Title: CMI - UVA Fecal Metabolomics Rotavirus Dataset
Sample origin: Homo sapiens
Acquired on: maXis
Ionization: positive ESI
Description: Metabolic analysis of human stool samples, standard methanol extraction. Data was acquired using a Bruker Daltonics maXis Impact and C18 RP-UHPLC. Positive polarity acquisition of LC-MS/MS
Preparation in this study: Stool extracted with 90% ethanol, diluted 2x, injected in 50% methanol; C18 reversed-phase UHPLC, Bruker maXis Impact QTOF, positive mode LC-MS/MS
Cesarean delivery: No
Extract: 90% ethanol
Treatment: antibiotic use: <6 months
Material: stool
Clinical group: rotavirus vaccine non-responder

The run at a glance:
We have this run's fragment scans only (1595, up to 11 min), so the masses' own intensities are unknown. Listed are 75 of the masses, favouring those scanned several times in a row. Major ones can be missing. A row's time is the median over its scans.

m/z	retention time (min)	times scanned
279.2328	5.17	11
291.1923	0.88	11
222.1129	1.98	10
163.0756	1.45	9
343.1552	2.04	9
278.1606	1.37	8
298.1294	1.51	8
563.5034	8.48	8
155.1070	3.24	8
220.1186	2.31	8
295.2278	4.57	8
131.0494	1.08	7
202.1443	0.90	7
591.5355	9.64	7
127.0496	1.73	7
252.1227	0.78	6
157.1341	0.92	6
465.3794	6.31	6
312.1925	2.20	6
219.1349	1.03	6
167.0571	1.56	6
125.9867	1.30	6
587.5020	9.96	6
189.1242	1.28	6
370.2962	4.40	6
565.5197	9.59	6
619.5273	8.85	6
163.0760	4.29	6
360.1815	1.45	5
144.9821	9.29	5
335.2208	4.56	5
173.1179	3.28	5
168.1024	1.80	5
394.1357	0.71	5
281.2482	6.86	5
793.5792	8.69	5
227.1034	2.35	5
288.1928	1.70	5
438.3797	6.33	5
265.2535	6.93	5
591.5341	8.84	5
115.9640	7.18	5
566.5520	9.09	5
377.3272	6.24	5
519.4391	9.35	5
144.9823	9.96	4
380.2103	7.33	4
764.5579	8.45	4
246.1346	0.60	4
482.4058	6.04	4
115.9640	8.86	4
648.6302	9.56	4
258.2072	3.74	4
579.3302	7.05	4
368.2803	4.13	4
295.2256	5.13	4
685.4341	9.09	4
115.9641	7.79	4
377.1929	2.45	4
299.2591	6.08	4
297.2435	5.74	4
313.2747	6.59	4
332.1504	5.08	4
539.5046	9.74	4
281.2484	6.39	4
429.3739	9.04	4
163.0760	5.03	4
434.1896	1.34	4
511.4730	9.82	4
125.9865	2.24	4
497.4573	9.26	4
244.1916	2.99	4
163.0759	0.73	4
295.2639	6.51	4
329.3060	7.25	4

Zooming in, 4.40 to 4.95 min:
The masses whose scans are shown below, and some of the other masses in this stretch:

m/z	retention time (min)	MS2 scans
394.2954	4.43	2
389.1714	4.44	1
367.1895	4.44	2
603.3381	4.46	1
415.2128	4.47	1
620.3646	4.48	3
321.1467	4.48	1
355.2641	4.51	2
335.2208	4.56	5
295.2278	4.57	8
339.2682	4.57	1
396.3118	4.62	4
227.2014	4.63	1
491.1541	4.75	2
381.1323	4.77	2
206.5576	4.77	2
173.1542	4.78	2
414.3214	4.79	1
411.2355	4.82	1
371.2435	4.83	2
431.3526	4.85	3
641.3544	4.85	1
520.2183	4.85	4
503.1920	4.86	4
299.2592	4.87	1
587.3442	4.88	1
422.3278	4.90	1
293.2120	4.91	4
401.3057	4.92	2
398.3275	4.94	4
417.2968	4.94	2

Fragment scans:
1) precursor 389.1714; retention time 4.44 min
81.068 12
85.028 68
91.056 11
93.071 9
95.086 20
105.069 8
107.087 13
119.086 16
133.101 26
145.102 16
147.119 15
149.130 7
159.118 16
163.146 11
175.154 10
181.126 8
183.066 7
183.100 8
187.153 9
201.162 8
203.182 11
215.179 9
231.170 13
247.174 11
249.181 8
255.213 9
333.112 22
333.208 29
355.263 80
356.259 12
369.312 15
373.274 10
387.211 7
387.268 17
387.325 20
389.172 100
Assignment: Composition C16H31NaO7P+; not identified further. This ion alone may not settle the call.

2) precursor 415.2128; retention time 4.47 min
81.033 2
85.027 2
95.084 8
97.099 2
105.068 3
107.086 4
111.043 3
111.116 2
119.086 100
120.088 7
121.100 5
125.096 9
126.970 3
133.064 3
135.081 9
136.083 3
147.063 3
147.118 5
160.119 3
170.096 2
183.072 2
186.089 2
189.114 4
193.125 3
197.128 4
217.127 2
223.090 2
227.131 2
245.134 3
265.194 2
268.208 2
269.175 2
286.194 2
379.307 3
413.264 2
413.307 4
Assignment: Likely formula C24H30O6 ([M+H]+, ion C24H31O6+). Confidence 0.82.
Structure candidates for C24H30O6 [M+H]+, most likely first:
  Austinoneol, C=C1C2(C)CC3=C(C)C4(C=CC(=O)OC4(C)C)CCC3(C)C1(C(=O)OC)C(=O)C2O 0.45
  Dimethyldibenzylidene sorbitol, Cc1ccc(C2OC3COC(c4ccc(C)c(C)c4)OC3C(C(O)CO)O2)cc1C 0.21
  CCc1ccc(C2OC3COC(c4ccc(CC)cc4)OC3C(C(O)CO)O2)cc1 0.11
  none of these 0.23
Annotated peaks:
  107.086 C8H11+
  119.086 C9H11+
  125.096 C8H13O+
  135.081 C9H11O+

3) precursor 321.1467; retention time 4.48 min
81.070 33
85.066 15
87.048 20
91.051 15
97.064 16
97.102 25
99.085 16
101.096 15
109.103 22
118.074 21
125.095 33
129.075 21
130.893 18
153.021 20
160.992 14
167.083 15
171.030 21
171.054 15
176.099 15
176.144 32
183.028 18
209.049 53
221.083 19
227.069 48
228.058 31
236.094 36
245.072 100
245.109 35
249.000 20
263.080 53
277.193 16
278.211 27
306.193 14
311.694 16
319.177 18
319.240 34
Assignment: Fragments with one fitting formula: 171.030 C7H7O5+, 101.096 C6H13O+, 85.066 C5H9O+, 81.070 C6H9+. No formula scored well. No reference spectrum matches.

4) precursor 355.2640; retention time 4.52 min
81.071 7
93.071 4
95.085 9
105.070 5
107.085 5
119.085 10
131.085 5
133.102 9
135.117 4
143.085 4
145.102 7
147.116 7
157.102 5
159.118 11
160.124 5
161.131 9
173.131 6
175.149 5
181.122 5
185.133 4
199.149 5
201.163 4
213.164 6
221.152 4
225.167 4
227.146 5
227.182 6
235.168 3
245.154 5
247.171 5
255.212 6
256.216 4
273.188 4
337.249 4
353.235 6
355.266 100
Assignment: Fragments with one fitting formula: 157.102 C12H13+, 145.102 C11H13+, 143.085 C11H11+, 135.117 C10H15+, 133.102 C10H13+, 131.085 C10H11+, 105.070 C8H9+, 95.085 C7H11+, 93.071 C7H9+. No formula scored well. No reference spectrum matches.

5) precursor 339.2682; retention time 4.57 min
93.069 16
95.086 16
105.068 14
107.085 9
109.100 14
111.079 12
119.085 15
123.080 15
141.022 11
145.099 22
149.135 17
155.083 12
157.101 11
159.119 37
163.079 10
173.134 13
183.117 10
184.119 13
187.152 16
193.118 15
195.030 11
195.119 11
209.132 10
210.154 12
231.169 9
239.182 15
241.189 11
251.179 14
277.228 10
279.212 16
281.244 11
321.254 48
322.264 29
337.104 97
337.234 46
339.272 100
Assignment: Fragments with one fitting formula: 157.101 C12H13+, 107.085 C8H11+, 95.086 C7H11+. No formula scored well. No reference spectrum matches.

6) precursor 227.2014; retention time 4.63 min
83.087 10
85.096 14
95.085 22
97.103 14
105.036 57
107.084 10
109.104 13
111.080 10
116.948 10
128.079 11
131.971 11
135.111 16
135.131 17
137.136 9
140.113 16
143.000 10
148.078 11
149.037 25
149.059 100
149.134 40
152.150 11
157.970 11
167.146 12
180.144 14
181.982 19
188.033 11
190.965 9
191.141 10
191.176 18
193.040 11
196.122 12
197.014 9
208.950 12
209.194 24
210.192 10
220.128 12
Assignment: Best ion formula, uncertain: C14H27O2+. Some main peaks are unassigned, so the spectrum may be mixed.

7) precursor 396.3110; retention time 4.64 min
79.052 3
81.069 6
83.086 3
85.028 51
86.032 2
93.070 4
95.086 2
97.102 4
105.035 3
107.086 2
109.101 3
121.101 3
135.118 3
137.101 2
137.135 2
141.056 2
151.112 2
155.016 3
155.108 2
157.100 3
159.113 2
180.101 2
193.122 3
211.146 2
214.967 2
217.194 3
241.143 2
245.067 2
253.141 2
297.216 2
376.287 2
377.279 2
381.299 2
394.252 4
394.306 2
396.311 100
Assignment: Composition C23H42NO4+; not identified further. Confidence 0.97. Class: Fatty Acyls.
Annotated peaks:
  81.069 C6H9+
  83.086 C6H11+
  85.028 C4H5O2+
  93.070 C7H9+
  95.086 C7H11+
  97.102 C7H13+
  107.086 C8H11+
  109.101 C8H13+
  121.101 C9H13+
  141.056 C7H9O3+
  193.122 C12H17O2+
  396.311 precursor

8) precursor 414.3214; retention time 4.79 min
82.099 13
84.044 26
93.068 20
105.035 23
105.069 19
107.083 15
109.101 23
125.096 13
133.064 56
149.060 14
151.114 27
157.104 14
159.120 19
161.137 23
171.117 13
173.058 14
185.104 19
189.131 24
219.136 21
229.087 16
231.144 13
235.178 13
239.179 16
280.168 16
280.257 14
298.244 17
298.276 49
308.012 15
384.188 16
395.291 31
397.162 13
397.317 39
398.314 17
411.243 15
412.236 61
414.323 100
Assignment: Fragments with one fitting formula: 171.117 C13H15+, 125.096 C8H13O+, 109.101 C8H13+, 84.044 C4H6NO+. Possible markers: 84.044 (glutamate or glutamine fragment). No formula scored well. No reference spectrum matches.

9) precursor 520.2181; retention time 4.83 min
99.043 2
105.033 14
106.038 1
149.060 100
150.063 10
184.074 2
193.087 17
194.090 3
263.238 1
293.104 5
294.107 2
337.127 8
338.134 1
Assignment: Likely formula C26H30O10 ([M+NH4]+, ion C26H34NO10+). Confidence 0.97. Class: Benzene and substituted derivatives.
Structure candidates for C26H30O10 [M+NH4]+, most likely first:
  O=C(CCC(=O)OCCOCCOC(=O)c1ccccc1)OCCOCCOC(=O)c1ccccc1 (in silico) 0.23
  none of these 0.77
Annotated peaks:
  105.033 C7H5O+
  149.060 C9H9O2+
  193.087 C11H13O3+
  337.127 C17H21O7+ (C9H13NO3 lost)

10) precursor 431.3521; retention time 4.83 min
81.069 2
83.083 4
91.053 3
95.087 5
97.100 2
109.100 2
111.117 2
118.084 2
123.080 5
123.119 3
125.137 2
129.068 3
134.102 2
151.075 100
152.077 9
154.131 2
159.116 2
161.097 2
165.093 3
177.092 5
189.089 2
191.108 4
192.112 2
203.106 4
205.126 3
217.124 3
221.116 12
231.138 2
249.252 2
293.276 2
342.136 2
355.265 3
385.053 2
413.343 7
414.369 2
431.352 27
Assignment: Best ion formula, uncertain: C28H47O3+. A better scan would help confirm this. Confidence 0.79.
Annotated peaks:
  123.080 C8H11O+
  151.075 C9H11O2+
  177.092 C11H13O2+
  413.343 C28H45O2+ (H2O lost)
  431.352 precursor

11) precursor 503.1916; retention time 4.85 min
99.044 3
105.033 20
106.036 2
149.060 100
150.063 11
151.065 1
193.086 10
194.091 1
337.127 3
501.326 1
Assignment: Appears at about the same time as scan 9, and together they fit one molecule, C26H30O10, as [M+NH4]+ there and [M+H]+ here. So this ion is probably C26H31O10+.
Annotated peaks:
  105.033 C7H5O+
  149.060 C9H9O2+
  193.086 C11H13O3+

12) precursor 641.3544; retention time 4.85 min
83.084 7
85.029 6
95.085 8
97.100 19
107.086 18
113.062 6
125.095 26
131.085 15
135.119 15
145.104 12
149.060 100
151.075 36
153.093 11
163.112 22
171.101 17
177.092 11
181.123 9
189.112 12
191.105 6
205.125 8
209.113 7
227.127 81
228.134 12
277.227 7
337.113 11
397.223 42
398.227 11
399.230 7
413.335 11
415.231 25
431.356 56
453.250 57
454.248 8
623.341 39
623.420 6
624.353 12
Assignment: Losses from the precursor: H2O to 623.341. Fragments with one fitting formula: 163.112 C11H15O+, 107.086 C8H11+, 95.085 C7H11+. No formula scored well. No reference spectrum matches.

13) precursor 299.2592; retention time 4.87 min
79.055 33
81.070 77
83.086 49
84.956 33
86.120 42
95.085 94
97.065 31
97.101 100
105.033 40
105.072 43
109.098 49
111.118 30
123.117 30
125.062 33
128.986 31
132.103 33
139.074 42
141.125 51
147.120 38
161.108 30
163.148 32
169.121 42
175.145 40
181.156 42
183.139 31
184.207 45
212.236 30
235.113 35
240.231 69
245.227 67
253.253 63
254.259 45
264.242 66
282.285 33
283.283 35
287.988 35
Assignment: Composition C18H35O3+; not identified further. Some main peaks are unassigned, so the spectrum may be mixed.

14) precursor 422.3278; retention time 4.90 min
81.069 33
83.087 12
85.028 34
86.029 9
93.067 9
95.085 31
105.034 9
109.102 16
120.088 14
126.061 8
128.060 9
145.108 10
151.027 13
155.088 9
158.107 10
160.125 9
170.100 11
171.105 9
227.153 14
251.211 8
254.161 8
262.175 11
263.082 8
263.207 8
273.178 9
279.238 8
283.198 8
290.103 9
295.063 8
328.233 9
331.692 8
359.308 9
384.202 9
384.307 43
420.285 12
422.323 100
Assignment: Fragments with one fitting formula: 145.108 C5H13N4O+, 85.028 C4H5O2+. No formula scored well. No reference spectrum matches.

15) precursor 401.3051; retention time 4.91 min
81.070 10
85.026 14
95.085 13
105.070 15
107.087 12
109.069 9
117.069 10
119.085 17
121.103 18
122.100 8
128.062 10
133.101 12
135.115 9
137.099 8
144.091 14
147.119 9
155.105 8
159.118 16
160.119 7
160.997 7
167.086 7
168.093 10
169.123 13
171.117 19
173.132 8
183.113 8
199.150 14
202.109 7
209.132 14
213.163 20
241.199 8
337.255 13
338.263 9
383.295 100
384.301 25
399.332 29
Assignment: Composition C26H41O3+; not identified further. Confidence 0.94.
Structure candidates for C26H44O5 [M+H-2H2O]+, most likely first:
  Dihomocholic acid, CC(CCCCC(=O)O)C1CCC2C3C(O)CC4CC(O)CCC4(C)C3CC(O)C12C 0.15
  none of these 0.85
Annotated peaks:
  81.070 C6H9+
  105.070 C8H9+
  117.069 C9H9+
  119.085 C9H11+
  128.062 C10H8+•
  133.101 C10H13+
  167.086 C13H11+
  169.123 C10H17O2+
  171.117 C13H15+
  173.132 C13H17+
  209.132 C16H17+
  213.163 C16H21+ (C10H20O3 lost)
  383.295 C26H39O2+ (H2O lost)

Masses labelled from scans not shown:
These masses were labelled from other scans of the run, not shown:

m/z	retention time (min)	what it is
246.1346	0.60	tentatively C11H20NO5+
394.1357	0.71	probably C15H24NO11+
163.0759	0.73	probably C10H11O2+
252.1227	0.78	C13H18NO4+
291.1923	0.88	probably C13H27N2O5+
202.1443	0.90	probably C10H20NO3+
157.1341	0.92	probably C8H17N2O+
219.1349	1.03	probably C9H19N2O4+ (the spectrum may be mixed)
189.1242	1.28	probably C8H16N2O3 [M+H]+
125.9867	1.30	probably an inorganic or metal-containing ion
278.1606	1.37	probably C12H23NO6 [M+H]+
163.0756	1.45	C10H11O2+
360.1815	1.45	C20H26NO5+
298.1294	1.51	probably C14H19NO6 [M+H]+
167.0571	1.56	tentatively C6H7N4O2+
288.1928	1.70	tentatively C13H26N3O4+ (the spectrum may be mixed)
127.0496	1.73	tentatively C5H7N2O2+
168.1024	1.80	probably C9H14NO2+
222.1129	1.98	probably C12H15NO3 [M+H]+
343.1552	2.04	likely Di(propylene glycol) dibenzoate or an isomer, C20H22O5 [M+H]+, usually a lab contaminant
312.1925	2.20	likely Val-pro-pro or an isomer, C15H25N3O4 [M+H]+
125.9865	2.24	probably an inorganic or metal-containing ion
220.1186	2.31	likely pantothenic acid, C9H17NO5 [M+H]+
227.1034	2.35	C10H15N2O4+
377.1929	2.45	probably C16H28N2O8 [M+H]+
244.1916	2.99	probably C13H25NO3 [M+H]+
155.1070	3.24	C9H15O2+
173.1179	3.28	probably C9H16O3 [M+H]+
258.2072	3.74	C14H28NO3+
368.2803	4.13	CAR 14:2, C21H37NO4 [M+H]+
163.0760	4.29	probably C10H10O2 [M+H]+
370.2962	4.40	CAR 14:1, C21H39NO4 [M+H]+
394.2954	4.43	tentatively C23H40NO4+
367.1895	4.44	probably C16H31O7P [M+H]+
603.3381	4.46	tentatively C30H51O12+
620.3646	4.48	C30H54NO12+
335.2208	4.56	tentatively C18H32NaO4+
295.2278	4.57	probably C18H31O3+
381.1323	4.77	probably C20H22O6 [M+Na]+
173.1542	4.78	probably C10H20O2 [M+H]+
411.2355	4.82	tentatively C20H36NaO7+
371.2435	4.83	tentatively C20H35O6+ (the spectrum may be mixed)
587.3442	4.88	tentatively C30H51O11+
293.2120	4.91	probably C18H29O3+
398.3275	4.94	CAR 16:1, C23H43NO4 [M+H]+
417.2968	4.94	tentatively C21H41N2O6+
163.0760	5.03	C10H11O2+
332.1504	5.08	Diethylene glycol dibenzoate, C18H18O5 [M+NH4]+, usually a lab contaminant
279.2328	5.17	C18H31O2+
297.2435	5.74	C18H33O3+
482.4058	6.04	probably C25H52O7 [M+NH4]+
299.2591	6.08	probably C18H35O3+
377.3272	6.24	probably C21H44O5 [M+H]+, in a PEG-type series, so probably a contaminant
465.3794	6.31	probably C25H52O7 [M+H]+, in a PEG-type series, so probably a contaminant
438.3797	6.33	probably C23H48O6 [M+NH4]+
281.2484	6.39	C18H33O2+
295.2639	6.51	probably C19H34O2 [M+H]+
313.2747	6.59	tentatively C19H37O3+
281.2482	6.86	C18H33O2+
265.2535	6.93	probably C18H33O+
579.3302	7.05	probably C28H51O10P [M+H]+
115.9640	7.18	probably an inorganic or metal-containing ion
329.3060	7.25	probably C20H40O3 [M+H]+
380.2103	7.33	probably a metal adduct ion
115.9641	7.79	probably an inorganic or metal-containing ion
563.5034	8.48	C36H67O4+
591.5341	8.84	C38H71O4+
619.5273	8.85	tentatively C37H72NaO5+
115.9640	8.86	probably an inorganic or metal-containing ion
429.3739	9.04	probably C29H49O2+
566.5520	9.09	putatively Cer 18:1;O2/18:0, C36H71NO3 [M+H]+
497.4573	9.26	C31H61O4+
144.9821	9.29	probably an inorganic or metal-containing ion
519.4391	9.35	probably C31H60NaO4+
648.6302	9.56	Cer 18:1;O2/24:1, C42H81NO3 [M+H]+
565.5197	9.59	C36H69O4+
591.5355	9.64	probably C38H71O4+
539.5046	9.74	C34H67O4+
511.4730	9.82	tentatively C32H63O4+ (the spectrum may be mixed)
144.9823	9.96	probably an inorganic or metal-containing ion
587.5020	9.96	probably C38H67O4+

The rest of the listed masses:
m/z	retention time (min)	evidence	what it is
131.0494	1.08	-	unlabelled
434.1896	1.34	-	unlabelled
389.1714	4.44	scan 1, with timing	probably [M+Na]+ of the molecule that gives 367.1895 (C16H31O7P)
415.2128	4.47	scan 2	probably C24H30O6 [M+H]+
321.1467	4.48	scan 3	unlabelled
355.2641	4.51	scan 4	unlabelled
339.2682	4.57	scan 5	unlabelled
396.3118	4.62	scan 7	C23H42NO4+
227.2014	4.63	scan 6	tentatively C14H27O2+ (the spectrum may be mixed)
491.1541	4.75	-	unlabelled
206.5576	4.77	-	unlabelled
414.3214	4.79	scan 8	unlabelled
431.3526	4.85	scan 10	tentatively C28H47O3+
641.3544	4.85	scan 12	unlabelled
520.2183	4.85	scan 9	probably C26H30O10 [M+NH4]+
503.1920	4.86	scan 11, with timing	probably [M+H]+ of the molecule that gives 520.2183 (C26H30O10)
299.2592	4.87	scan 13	probably C18H35O3+ (the spectrum may be mixed)
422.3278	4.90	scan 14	unlabelled
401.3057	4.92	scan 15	C26H41O3+
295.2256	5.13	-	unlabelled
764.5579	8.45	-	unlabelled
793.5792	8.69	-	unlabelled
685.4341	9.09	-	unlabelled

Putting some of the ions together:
- At 4.44 min, 2 masses probably come from one molecule, C16H31O7P: 367.1895 [M+H]+ and 389.1714 [M+Na]+.
- At 4.85 min, 2 masses probably come from one molecule, C26H30O10: 520.2183 [M+NH4]+ and 503.1920 [M+H]+.